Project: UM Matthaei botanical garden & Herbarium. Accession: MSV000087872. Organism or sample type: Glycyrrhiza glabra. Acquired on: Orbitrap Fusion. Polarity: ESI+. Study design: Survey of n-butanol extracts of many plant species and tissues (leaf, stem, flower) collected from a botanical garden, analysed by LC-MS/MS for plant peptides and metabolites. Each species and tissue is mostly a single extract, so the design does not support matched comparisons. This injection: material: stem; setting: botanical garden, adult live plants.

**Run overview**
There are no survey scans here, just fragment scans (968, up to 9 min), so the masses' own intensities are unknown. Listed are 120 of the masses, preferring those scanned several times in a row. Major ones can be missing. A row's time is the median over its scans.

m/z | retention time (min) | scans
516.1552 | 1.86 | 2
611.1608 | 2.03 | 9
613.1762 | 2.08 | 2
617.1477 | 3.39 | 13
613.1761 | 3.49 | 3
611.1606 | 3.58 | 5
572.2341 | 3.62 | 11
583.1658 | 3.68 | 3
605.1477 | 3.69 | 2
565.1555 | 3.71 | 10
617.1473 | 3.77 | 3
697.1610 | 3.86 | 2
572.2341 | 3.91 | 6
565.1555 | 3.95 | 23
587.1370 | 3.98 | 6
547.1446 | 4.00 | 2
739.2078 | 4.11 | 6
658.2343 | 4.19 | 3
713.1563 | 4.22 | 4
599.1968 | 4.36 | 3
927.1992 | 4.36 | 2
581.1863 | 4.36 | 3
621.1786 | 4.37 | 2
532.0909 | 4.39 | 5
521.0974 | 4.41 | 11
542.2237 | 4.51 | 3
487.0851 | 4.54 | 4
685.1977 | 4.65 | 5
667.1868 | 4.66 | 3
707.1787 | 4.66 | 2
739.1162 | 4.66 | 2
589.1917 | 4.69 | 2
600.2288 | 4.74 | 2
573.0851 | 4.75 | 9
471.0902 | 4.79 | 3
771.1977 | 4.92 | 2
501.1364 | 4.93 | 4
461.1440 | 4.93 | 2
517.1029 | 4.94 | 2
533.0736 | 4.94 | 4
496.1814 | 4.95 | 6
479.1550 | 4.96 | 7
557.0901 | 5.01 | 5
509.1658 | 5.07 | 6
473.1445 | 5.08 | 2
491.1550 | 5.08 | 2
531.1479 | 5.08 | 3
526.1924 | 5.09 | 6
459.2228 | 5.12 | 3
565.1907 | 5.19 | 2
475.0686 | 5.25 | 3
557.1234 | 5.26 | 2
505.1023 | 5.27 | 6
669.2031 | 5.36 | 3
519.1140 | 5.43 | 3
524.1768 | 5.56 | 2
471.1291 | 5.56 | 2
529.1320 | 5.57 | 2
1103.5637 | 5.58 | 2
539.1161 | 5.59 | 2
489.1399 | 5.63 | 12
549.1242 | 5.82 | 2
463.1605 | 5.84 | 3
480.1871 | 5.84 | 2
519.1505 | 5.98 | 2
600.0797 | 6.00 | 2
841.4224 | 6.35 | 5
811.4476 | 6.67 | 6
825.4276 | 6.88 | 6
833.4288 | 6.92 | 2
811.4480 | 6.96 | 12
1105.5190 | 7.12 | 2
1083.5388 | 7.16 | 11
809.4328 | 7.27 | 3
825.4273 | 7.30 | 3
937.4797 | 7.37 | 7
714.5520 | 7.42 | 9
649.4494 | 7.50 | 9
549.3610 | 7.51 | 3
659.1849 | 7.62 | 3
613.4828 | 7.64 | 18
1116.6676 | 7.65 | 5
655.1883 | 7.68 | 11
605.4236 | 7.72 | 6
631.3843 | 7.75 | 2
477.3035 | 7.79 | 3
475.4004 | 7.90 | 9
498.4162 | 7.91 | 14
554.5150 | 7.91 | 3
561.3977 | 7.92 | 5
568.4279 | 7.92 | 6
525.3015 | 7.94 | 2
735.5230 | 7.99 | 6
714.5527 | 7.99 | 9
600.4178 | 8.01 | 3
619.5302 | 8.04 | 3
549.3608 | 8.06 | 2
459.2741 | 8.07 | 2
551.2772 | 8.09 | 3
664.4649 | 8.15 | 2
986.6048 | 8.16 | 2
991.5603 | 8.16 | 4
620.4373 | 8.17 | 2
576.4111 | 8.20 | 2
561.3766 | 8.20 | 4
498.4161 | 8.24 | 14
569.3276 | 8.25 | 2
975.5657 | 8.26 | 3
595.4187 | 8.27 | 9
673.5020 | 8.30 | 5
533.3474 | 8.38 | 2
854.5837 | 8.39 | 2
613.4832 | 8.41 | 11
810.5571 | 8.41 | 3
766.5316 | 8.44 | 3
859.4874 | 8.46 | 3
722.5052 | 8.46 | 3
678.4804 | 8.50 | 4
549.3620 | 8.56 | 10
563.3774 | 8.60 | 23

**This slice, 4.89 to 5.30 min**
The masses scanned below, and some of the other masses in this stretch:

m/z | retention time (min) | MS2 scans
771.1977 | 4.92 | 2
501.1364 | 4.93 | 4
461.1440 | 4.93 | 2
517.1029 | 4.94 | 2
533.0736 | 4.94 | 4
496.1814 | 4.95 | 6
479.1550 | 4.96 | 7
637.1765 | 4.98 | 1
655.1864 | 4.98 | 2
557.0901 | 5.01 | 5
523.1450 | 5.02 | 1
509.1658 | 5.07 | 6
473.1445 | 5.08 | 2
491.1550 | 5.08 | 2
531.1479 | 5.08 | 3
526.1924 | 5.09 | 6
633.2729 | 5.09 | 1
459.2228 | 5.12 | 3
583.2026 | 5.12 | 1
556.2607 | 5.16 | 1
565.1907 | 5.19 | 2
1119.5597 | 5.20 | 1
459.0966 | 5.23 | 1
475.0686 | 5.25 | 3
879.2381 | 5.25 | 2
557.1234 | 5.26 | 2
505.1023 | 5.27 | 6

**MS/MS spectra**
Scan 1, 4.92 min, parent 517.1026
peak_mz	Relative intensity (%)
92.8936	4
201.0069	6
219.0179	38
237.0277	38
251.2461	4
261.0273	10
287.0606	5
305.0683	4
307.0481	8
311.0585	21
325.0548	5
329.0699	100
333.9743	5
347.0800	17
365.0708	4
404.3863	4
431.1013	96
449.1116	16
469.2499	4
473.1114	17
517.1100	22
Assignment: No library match. No confident formula. Precursor loses CO2 to 473.1114, C3H2O3 to 431.1013.

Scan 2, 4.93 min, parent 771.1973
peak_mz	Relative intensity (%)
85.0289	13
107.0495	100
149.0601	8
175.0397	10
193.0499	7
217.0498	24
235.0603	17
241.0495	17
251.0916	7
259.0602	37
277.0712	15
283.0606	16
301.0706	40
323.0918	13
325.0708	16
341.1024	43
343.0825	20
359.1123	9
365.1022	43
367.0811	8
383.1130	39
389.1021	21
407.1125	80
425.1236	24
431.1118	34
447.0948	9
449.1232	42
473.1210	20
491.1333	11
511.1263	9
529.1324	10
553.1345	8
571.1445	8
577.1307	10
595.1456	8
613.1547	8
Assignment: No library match. No confident formula. By mass alone: 107.0495 C7H7O+, 85.0289 C4H5O2+.

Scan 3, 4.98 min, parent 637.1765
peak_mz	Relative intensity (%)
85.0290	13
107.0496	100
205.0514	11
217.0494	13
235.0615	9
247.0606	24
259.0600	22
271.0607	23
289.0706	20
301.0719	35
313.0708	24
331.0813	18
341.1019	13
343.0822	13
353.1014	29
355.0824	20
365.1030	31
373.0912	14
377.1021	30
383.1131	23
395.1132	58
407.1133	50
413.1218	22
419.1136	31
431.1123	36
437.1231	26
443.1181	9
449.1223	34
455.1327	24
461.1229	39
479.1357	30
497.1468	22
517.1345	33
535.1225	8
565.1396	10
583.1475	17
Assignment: Ion formula probably C29H33O16+.
Assigned peaks: 85.0290 = C4H5O2+; 107.0496 = C7H7O+; 217.0494 = C12H9O4+; 235.0615 = C12H11O5+; 247.0606 = C13H11O5+; 259.0600 = C14H11O5+; 271.0607 = C15H11O5+; 289.0706 = C15H13O6+; 301.0719 = C16H13O6+; 313.0708 = C17H13O6+; 331.0813 = C17H15O7+; 341.1019 = C19H17O6+; 343.0822 = C18H15O7+; 353.1014 = C20H17O6+; 355.0824 = C19H15O7+; 365.1030 = C21H17O6+; 373.0912 = C19H17O8+; 377.1021 = C22H17O6+; 383.1131 = C21H19O7+; 395.1132 = C22H19O7+; 407.1133 = C23H19O7+; 413.1218 = C22H21O8+; 437.1231 = C24H21O8+; 443.1181 = C19H23O12+ (C10H10O4 lost); 455.1327 = C24H23O9+ (C5H10O7 lost); 461.1229 = C26H21O8+; 479.1357 = C26H23O9+; 497.1468 = C26H25O10+ (C3H8O6 lost); 517.1345 = C25H25O12+ (C4H8O4 lost); 535.1225 = C28H23O11+; 583.1475 = C29H27O13+ (3 H2O lost)

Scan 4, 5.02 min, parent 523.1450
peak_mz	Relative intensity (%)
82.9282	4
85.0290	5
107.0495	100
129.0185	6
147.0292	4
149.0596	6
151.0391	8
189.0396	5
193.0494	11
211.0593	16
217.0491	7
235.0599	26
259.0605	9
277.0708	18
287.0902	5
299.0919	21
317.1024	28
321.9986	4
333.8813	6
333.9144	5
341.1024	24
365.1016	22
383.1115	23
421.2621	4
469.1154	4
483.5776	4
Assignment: Likely formula C24H26O13 ([M+H]+, ion C24H27O13+). Class: Linear 1,3-diarylpropanoids.
Structure candidates for C24H26O13 [M+H]+, most likely first: O=C(O)CC(=O)OCC1OC(c2c(O)cc(O)c(C(=O)CCc3ccc(O)cc3)c2O)C(O)C(O)C1O (in silico) 21%; other 79%
Assigned peaks: 85.0290 = C4H5O2+; 107.0495 = C7H7O+; 129.0185 = C5H5O4+; 149.0596 = C9H9O2+; 151.0391 = C8H7O3+; 189.0396 = C7H9O6+; 193.0494 = C10H9O4+; 211.0593 = C10H11O5+; 217.0491 = C12H9O4+; 235.0599 = C12H11O5+; 259.0605 = C14H11O5+; 277.0708 = C14H13O6+; 287.0902 = C16H15O5+; 299.0919 = C17H15O5+; 317.1024 = C17H17O6+; 341.1024 = C19H17O6+ (C5H10O7 lost); 365.1016 = C21H17O6+; 383.1115 = C21H19O7+ (C3H8O6 lost); 469.1154 = C24H21O10+ (3 H2O lost)

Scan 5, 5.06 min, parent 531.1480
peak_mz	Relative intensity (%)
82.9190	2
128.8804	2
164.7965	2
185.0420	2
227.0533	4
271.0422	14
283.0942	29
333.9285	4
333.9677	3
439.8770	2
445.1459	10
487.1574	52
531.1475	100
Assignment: Likely formula C24H28O12 ([M+Na]+, ion C24H28NaO12+).
Assigned peaks: 227.0533 = C8H12NaO6+; 271.0422 = C9H12NaO8+; 283.0942 = C15H16NaO4+; 445.1459 = C21H26NaO9+ (C3H2O3 lost); 487.1574 = C23H28NaO10+ (CO2 lost); 531.1475 = C24H28NaO12+ (precursor)

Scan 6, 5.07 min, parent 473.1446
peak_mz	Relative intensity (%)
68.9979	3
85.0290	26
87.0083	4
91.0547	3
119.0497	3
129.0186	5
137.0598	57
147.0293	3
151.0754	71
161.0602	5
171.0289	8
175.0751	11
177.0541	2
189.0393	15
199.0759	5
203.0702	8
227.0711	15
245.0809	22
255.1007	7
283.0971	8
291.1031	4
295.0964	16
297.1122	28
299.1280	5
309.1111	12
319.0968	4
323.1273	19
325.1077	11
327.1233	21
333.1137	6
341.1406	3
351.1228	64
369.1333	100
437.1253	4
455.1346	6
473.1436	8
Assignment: Ion formula probably C24H25O10+.
Assigned peaks: 85.0290 = C4H5O2+; 87.0083 = C3H3O3+; 129.0186 = C5H5O4+; 137.0598 = C8H9O2+; 151.0754 = C9H11O2+; 161.0602 = C10H9O2+; 171.0289 = C7H7O5+; 175.0751 = C11H11O2+; 189.0393 = C7H9O6+; 199.0759 = C13H11O2+; 203.0702 = C12H11O3+; 227.0711 = C14H11O3+; 245.0809 = C14H13O4+; 255.1007 = C16H15O3+; 283.0971 = C17H15O4+ (C7H10O6 lost); 291.1031 = C19H15O3+ (C5H10O7 lost); 295.0964 = C18H15O4+ (C6H10O6 lost); 297.1122 = C18H17O4+ (C6H8O6 lost); 299.1280 = C18H19O4+ (C6H6O6 lost); 309.1111 = C19H17O4+ (C5H8O6 lost); 319.0968 = C20H15O4+ (C4H10O6 lost); 323.1273 = C20H19O4+ (C4H6O6 lost); 325.1077 = C19H17O5+ (C5H8O5 lost); 327.1233 = C19H19O5+ (C5H6O5 lost); 333.1137 = C21H17O4+ (C3H8O6 lost); 351.1228 = C21H19O5+ (C3H6O5 lost); 369.1333 = C21H21O6+ (C3H4O4 lost); 437.1253 = C24H21O8+ (2 H2O lost); 455.1346 = C24H23O9+ (H2O lost); 473.1436 = C24H25O10+ (precursor)

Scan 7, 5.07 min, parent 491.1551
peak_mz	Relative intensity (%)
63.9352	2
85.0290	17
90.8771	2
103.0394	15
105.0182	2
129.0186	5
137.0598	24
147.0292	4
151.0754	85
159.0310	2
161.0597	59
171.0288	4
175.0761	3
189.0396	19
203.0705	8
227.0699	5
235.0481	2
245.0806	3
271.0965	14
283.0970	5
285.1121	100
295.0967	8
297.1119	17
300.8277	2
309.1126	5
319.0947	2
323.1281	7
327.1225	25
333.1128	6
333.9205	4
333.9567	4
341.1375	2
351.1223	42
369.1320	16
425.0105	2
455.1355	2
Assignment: Likely formula C24H26O11 ([M+H]+, ion C24H27O11+).
Assigned peaks: 85.0290 = C4H5O2+; 103.0394 = C4H7O3+; 129.0186 = C5H5O4+; 137.0598 = C8H9O2+; 147.0292 = C5H7O5+; 151.0754 = C9H11O2+; 161.0597 = C10H9O2+; 171.0288 = C7H7O5+; 189.0396 = C7H9O6+; 203.0705 = C12H11O3+; 227.0699 = C14H11O3+; 271.0965 = C16H15O4+; 283.0970 = C17H15O4+; 285.1121 = C17H17O4+; 295.0967 = C18H15O4+ (C6H12O7 lost); 297.1119 = C18H17O4+ (C6H10O7 lost); 309.1126 = C19H17O4+ (C5H10O7 lost); 323.1281 = C20H19O4+ (C4H8O7 lost); 327.1225 = C19H19O5+ (C5H8O6 lost); 333.1128 = C21H17O4+; 351.1223 = C21H19O5+ (C3H8O6 lost); 369.1320 = C21H21O6+ (C3H6O5 lost)

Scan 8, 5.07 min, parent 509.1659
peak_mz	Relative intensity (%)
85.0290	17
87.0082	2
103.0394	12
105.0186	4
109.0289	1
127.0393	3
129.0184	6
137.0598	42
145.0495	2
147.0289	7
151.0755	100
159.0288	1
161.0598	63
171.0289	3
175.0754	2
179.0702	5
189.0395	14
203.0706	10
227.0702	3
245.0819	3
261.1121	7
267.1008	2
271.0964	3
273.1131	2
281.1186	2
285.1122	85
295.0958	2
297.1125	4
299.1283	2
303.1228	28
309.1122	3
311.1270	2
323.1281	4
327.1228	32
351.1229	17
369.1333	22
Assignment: Elutes with scan 5, and together they fit one molecule, C24H28O12, as [M+Na]+ there and [M+H]+ here. That would make the ion C24H29O12+.
Assigned peaks: 85.0290 = C4H5O2+; 103.0394 = C4H7O3+; 129.0184 = C5H5O4+; 137.0598 = C8H9O2+; 147.0289 = C5H7O5+; 151.0755 = C9H11O2+; 161.0598 = C10H9O2+; 179.0702 = C10H11O3+; 189.0395 = C7H9O6+; 203.0706 = C12H11O3+; 261.1121 = C15H17O4+; 285.1122 = C17H17O4+; 297.1125 = C18H17O4+; 303.1228 = C17H19O5+; 327.1228 = C19H19O5+ (C5H10O7 lost); 351.1229 = C21H19O5+; 369.1333 = C21H21O6+ (C3H8O6 lost)

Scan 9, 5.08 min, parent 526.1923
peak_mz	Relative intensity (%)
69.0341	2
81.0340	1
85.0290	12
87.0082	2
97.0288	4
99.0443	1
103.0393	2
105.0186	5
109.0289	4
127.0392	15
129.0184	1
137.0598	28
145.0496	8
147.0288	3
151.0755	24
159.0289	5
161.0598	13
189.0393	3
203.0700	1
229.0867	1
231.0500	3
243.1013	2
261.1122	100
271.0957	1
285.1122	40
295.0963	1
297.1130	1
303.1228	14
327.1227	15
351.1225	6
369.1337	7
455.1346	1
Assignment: Appears at about the same time as scan 5, and the two masses fit one molecule, C24H28O12, as [M+Na]+ there and [M+NH4]+ here. That would make the ion C24H32NO12+.
Assigned peaks: 85.0290 = C4H5O2+; 105.0186 = C3H5O4+; 127.0392 = C6H7O3+; 137.0598 = C8H9O2+; 145.0496 = C6H9O4+; 151.0755 = C9H11O2+; 159.0289 = C6H7O5+; 161.0598 = C10H9O2+; 261.1122 = C15H17O4+; 285.1122 = C17H17O4+; 303.1228 = C17H19O5+; 327.1227 = C19H19O5+ (C5H13NO7 lost); 351.1225 = C21H19O5+; 369.1337 = C21H21O6+

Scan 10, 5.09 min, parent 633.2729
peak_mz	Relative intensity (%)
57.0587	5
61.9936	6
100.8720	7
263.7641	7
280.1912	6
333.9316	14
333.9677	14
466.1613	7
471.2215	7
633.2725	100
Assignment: Composition C27H46NaO15+; not identified further. Another ion of the same compound would help confirm this.

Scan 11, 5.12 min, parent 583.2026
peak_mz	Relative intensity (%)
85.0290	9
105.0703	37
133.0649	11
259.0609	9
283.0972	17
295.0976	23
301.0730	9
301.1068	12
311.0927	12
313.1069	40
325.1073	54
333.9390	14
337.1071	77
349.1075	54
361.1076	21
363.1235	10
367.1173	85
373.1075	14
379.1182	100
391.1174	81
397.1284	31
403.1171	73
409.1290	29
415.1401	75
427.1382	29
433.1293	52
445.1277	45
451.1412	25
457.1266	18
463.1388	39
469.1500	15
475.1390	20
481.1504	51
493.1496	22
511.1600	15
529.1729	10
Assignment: Likely O=C(CCc1ccccc1)c1c(O)c(C2OC(CO)C(O)C(O)C2O)c(O)c(C2OC(CO)C(O)C(O)C2O)c1O (C27H34O14, [M+H]+). Some main peaks are unassigned, so the spectrum may be mixed.

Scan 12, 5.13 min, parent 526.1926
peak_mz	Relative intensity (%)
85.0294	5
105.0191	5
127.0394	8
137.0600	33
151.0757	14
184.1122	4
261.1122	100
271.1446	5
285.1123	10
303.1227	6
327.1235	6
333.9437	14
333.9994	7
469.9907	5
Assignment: Elutes with scan 5, and together they fit one molecule, C24H28O12, as [M+Na]+ there and [M+NH4]+ here. So this ion is probably C24H32NO12+.
Assigned peaks: 85.0294 = C4H5O2+; 105.0191 = C3H5O4+; 127.0394 = C6H7O3+; 137.0600 = C8H9O2+; 151.0757 = C9H11O2+; 184.1122 = C13H14N+; 261.1122 = C15H17O4+; 285.1123 = C17H17O4+; 303.1227 = C17H19O5+; 327.1235 = C19H19O5+ (C5H13NO7 lost)

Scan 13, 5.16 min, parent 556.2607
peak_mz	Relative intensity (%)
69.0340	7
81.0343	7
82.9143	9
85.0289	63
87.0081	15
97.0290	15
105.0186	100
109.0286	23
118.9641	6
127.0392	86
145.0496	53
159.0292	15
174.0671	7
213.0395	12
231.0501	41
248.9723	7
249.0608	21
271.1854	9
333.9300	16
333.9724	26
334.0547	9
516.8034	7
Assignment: Likely formula C23H38O14 ([M+NH4]+, ion C23H42NO14+).
Assigned peaks: 69.0340 = C4H5O+; 81.0343 = C5H5O+; 85.0289 = C4H5O2+; 87.0081 = C3H3O3+; 97.0290 = C5H5O2+; 105.0186 = C3H5O4+; 109.0286 = C6H5O2+; 127.0392 = C6H7O3+; 145.0496 = C6H9O4+; 159.0292 = C6H7O5+; 213.0395 = C9H9O6+; 231.0501 = C9H11O7+; 249.0608 = C9H13O8+

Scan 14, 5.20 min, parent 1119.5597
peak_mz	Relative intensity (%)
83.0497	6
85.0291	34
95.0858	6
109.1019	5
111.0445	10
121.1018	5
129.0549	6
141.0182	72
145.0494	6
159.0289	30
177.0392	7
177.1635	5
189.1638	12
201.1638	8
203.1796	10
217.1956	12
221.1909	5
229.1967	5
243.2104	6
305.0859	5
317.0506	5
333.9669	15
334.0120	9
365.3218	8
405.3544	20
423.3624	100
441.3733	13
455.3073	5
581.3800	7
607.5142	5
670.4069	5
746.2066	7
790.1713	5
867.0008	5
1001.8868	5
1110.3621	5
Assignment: Likely formula C54H86O24 ([M+H]+, ion C54H87O24+).
Assigned peaks: 83.0497 = C5H7O+; 85.0291 = C4H5O2+; 95.0858 = C7H11+; 109.1019 = C8H13+; 111.0445 = C6H7O2+; 121.1018 = C9H13+; 129.0549 = C6H9O3+; 141.0182 = C6H5O4+; 145.0494 = C6H9O4+; 159.0289 = C6H7O5+; 177.0392 = C6H9O6+; 177.1635 = C13H21+; 189.1638 = C14H21+; 201.1638 = C15H21+; 203.1796 = C15H23+; 217.1956 = C16H25+; 221.1909 = C15H25O+; 243.2104 = C18H27+; 305.0859 = C12H17O9+; 317.0506 = C12H13O10+; 365.3218 = C27H41+; 423.3624 = C30H47O+; 441.3733 = C30H49O2+

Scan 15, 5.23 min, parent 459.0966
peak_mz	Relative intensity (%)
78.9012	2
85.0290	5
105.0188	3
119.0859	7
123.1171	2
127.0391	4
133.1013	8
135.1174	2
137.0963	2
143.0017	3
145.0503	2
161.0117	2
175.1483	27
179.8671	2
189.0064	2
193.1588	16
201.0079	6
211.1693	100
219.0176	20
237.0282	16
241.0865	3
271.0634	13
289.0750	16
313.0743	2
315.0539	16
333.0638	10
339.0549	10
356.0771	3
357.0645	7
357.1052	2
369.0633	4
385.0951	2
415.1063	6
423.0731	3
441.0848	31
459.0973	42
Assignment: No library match. Formula candidates: C19H23O11S+ 0.49. Precursor loses H2O to 441.0848. By mass alone: 133.1013 C10H13+, 119.0859 C9H11+, 85.0290 C4H5O2+.

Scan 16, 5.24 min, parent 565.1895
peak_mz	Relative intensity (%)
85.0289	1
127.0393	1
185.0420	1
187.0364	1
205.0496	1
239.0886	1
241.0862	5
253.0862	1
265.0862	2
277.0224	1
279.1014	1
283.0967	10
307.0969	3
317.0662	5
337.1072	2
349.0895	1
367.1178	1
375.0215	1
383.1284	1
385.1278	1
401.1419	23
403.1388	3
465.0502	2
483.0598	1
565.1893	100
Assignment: Likely formula C25H34O13 ([M+Na]+, ion C25H34NaO13+).
Assigned peaks: 187.0364 = C9H8NaO3+; 205.0496 = C11H9O4+; 241.0862 = C15H13O3+; 253.0862 = C16H13O3+; 265.0862 = C17H13O3+; 283.0967 = C17H15O4+; 307.0969 = C19H15O4+; 317.0662 = C16H13O7+; 385.1278 = C19H22NaO7+ (C6H12O6 lost); 401.1419 = C16H26NaO10+ (C9H8O3 lost); 565.1893 = C25H34NaO13+ (precursor)

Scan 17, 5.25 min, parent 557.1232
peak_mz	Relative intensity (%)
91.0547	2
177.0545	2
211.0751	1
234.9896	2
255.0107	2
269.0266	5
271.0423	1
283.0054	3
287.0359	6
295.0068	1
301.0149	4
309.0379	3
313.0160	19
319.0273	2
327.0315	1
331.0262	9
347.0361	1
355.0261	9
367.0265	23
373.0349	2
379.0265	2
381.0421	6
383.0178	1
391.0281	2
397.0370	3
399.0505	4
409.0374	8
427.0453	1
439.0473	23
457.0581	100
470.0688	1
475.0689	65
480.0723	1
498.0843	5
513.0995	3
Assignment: Ion formula probably C25H26NaO13+. A better scan would help confirm this. Some main peaks are unassigned, so the spectrum may be mixed.

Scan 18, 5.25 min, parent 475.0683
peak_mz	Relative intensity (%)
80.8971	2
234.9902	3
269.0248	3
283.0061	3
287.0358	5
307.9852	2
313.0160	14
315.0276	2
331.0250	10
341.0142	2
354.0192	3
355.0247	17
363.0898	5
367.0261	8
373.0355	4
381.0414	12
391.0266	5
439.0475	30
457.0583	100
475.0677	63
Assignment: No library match. No confident formula. Precursor loses H2O to 457.0583, 2 H2O to 439.0475, C6H10O5 to 313.0160.

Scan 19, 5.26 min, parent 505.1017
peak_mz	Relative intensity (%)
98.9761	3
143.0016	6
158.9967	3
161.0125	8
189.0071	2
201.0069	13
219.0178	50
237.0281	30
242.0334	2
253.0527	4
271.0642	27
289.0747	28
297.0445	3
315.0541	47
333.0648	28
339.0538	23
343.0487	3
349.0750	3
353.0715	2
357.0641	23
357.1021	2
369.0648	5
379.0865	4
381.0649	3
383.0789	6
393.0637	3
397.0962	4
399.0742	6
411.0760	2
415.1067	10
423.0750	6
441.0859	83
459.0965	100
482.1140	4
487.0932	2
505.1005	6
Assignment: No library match. Formula candidates: C20H27O11P2+ 0.69; C21H21N4O9S+ 0.16. Top candidate: [M+H]+ of C20H26O11P2. Assuming C20H27O11P2+: fragment formulas: 459.0965 C19H25O9P2+, 441.0859 C19H23O8P2+, 423.0750 C19H21O7P2+, 415.1067 C18H25O7P2+, 399.0742 C17H21O7P2+, 397.0962 C18H23O6P2+, 369.0648 C16H19O6P2+, 357.0641 C15H19O6P2+, 339.0538 C15H17O5P2+, 333.0648 C13H19O6P2+, 315.0541 C13H17O5P2+, 289.0747 C12H19O4P2+, 271.0642 C12H17O3P2+, 237.0281 C4H15O7P2+, 219.0178 C4H13O6P2+, 201.0069 C4H11O5P2+, 161.0125 C2H11O4P2+, 143.0016 C2H9O3P2+. Precursor loses CH2O2 to 459.0965, CH2O2 + H2O to 441.0859.

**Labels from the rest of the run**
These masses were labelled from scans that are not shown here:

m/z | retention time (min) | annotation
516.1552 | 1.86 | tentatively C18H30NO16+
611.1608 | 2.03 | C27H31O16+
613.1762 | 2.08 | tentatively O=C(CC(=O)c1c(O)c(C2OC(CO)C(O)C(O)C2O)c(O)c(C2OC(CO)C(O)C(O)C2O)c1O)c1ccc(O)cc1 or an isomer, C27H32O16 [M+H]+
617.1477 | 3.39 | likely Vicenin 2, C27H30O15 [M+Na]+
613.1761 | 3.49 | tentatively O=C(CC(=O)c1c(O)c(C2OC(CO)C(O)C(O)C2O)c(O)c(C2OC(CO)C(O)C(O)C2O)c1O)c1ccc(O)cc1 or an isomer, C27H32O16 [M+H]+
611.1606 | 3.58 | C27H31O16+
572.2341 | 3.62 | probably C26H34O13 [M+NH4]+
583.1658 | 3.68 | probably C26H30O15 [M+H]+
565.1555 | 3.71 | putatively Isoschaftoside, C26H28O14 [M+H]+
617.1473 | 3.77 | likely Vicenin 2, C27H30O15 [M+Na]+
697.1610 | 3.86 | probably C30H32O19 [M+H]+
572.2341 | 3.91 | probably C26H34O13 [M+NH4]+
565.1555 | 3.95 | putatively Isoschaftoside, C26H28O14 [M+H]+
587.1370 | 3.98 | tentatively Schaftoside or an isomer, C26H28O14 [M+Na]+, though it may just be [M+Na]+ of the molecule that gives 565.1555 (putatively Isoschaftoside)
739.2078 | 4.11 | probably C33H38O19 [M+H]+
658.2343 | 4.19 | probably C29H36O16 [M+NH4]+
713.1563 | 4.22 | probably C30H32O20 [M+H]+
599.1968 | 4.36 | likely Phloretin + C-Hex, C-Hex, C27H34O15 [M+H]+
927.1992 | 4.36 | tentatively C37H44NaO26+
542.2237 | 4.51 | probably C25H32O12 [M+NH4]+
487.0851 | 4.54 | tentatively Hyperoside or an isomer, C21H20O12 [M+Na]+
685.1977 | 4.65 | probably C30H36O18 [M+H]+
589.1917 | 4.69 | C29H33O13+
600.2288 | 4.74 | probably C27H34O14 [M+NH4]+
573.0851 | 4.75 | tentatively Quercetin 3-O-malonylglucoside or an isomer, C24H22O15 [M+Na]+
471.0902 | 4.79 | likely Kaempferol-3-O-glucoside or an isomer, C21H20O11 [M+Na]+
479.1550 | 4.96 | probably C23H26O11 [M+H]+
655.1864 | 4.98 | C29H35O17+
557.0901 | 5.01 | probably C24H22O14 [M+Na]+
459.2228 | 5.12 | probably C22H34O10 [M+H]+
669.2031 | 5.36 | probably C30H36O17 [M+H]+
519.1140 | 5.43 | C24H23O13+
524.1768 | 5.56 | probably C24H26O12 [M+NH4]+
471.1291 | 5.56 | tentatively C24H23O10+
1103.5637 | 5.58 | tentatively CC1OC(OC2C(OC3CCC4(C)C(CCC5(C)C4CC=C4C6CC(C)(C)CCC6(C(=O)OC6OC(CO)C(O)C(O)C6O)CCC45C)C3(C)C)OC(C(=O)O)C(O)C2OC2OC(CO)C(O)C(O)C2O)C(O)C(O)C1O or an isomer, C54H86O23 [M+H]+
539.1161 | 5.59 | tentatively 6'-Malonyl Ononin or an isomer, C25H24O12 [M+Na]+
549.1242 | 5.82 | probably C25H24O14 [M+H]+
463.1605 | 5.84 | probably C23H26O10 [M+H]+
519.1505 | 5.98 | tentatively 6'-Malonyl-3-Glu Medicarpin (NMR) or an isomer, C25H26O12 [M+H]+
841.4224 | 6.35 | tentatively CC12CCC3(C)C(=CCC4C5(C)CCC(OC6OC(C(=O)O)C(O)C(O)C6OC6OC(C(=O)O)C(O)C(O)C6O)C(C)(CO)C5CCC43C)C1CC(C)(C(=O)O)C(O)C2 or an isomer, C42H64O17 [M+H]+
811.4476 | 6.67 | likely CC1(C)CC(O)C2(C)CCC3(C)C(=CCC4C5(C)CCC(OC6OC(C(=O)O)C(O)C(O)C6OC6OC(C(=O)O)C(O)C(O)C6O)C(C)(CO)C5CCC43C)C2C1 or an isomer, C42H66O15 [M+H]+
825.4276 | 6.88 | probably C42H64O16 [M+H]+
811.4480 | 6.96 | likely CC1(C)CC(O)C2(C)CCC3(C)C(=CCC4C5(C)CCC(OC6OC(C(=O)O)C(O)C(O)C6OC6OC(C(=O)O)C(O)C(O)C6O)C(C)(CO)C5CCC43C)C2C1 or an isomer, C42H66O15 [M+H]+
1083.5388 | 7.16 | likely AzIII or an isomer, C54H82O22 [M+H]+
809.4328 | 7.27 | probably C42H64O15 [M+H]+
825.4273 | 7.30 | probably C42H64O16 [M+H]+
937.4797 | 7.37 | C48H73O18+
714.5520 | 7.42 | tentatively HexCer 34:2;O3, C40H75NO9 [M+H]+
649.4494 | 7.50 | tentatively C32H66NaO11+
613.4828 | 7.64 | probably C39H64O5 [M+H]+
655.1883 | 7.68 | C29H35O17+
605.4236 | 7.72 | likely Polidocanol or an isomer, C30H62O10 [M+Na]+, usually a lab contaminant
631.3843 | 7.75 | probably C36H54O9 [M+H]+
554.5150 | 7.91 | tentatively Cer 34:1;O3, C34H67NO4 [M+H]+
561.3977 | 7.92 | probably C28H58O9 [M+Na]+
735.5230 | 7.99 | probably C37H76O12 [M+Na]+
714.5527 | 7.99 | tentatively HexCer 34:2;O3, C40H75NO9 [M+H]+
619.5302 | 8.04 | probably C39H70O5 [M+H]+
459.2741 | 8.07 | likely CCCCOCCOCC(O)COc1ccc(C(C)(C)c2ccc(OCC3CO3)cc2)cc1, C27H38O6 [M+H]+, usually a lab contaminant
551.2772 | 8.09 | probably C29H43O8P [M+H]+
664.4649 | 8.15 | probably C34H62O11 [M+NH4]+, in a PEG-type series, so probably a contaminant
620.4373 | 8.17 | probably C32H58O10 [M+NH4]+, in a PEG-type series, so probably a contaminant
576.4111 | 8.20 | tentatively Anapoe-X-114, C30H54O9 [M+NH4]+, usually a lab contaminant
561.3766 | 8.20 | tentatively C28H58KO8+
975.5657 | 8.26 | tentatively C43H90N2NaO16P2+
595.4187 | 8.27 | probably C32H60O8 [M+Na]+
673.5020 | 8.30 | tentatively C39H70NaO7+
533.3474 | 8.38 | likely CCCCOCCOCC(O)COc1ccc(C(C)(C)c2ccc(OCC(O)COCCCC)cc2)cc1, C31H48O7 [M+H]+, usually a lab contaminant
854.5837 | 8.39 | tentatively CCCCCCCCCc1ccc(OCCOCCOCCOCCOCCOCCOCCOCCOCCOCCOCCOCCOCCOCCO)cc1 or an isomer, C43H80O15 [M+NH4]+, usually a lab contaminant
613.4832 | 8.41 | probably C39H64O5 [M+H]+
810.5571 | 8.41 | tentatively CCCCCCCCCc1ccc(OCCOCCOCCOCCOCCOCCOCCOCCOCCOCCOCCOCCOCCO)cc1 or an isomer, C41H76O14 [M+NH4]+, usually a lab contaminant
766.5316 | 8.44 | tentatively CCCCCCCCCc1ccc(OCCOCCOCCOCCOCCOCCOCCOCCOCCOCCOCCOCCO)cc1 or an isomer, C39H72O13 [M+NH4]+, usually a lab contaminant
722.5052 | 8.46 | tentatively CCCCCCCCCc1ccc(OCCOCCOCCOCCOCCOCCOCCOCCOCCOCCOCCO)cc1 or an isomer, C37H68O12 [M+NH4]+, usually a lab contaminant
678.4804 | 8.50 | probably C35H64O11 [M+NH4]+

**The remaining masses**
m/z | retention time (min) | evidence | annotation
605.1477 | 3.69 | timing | probably [M+Na]+ of the molecule that gives 583.1658 (C26H30O15)
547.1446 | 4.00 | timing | probably [M+H-H2O]+ of the molecule that gives 565.1555 (putatively Isoschaftoside)
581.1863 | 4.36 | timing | probably [M+H-H2O]+ of the molecule that gives 599.1968 (likely Phloretin + C-Hex, C-Hex)
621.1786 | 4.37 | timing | probably [M+Na]+ of the molecule that gives 599.1968 (likely Phloretin + C-Hex, C-Hex)
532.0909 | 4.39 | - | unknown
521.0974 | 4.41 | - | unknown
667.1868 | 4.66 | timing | probably [M+H-H2O]+ of the molecule that gives 685.1977 (C30H36O18)
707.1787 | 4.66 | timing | probably [M+Na]+ of the molecule that gives 685.1977 (C30H36O18)
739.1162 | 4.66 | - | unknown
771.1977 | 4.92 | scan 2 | unknown
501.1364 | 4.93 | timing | probably [M+Na]+ of the molecule that gives 479.1550 (C23H26O11)
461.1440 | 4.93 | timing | probably [M+H-H2O]+ of the molecule that gives 479.1550 (C23H26O11)
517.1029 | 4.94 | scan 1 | unknown
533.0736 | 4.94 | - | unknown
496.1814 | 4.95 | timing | probably [M+NH4]+ of the molecule that gives 479.1550 (C23H26O11)
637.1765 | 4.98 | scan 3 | tentatively C29H33O16+
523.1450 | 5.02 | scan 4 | probably C24H26O13 [M+H]+
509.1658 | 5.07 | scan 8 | probably C24H28O12 [M+H]+
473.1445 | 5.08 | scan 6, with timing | probably [M+H-2H2O]+ of the molecule that gives 509.1658 (C24H28O12)
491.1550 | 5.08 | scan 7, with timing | probably [M+H-H2O]+ of the molecule that gives 509.1658 (C24H28O12)
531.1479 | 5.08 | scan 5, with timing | probably [M+Na]+ of the molecule that gives 509.1658 (C24H28O12)
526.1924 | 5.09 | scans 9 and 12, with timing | probably [M+NH4]+ of the molecule that gives 509.1658 (C24H28O12)
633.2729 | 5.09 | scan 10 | probably C27H46NaO15+
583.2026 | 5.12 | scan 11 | likely O=C(CCc1ccccc1)c1c(O)c(C2OC(CO)C(O)C(O)C2O)c(O)c(C2OC(CO)C(O)C(O)C2O)c1O, C27H34O14 [M+H]+ (the spectrum may be mixed)
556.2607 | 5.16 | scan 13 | probably C23H38O14 [M+NH4]+
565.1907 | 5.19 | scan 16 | probably C25H34O13 [M+Na]+
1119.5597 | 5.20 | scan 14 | probably C54H86O24 [M+H]+
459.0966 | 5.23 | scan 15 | unknown
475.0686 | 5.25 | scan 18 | unknown
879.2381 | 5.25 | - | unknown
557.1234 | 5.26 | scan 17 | tentatively C25H26NaO13+ (the spectrum may be mixed)
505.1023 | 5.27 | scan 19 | unknown
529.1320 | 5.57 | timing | probably [M+Na]+ of the molecule that gives 524.1768 (C24H26O12)
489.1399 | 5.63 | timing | probably [M+H-H2O]+ of the molecule that gives 524.1768 (C24H26O12)
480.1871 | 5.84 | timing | probably [M+NH4]+ of the molecule that gives 463.1605 (C23H26O10)
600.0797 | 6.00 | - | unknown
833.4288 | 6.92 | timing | probably [M+Na]+ of the molecule that gives 811.4480 (C42H66O15)
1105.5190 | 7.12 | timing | probably [M+Na]+ of the molecule that gives 1083.5388 (likely AzIII or an isomer)
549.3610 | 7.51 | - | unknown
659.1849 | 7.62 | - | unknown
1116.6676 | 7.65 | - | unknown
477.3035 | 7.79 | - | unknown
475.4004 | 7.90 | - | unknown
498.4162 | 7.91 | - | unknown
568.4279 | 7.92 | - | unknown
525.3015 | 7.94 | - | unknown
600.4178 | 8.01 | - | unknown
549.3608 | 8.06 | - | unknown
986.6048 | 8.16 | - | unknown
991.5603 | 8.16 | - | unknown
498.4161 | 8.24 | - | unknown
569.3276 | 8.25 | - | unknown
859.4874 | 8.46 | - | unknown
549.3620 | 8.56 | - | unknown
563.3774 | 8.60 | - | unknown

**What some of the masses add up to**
- At 3.68 min, 2 masses probably come from one molecule, C26H30O15: 583.1658 [M+H]+ and 605.1477 [M+Na]+.
- At 3.95 min, 2 masses probably come from one molecule, putatively Isoschaftoside (C26H28O14): 565.1555 [M+H]+ and 547.1446 [M+H-H2O]+.
- At 4.36 min, 3 masses probably come from one molecule, likely Phloretin + C-Hex, C-Hex (C27H34O15): 599.1968 [M+H]+, 621.1786 [M+Na]+ and 581.1863 [M+H-H2O]+.
- At 4.65 min, 3 masses probably come from one molecule, C30H36O18: 685.1977 [M+H]+, 707.1787 [M+Na]+ and 667.1868 [M+H-H2O]+.
- At 4.96 min, 4 masses probably come from one molecule, C23H26O11: 479.1550 [M+H]+, 501.1364 [M+Na]+, 496.1814 [M+NH4]+ and 461.1440 [M+H-H2O]+.
- At 5.07 min, 5 masses probably come from one molecule, C24H28O12: 509.1658 [M+H]+, 531.1479 [M+Na]+, 526.1924 [M+NH4]+, 491.1550 [M+H-H2O]+ and 473.1445 [M+H-2H2O]+.
- At 5.56 min, 3 masses probably come from one molecule, C24H26O12: 524.1768 [M+NH4]+, 529.1320 [M+Na]+ and 489.1399 [M+H-H2O]+.
- At 5.84 min, 2 masses probably come from one molecule, C23H26O10: 463.1605 [M+H]+ and 480.1871 [M+NH4]+.
- At 6.96 min, 2 masses probably come from one molecule, likely CC1(C)CC(O)C2(C)CCC3(C)C(=CCC4C5(C)CCC(OC6OC(C(=O)O)C(O)C(O)C6OC6OC(C(=O)O)C(O)C(O)C6O)C(C)(CO)C5CCC43C)C2C1 or an isomer (C42H66O15): 811.4480 [M+H]+ and 833.4288 [M+Na]+.
- At 7.16 min, 2 masses probably come from one molecule, likely AzIII or an isomer (C54H82O22): 1083.5388 [M+H]+ and 1105.5190 [M+Na]+.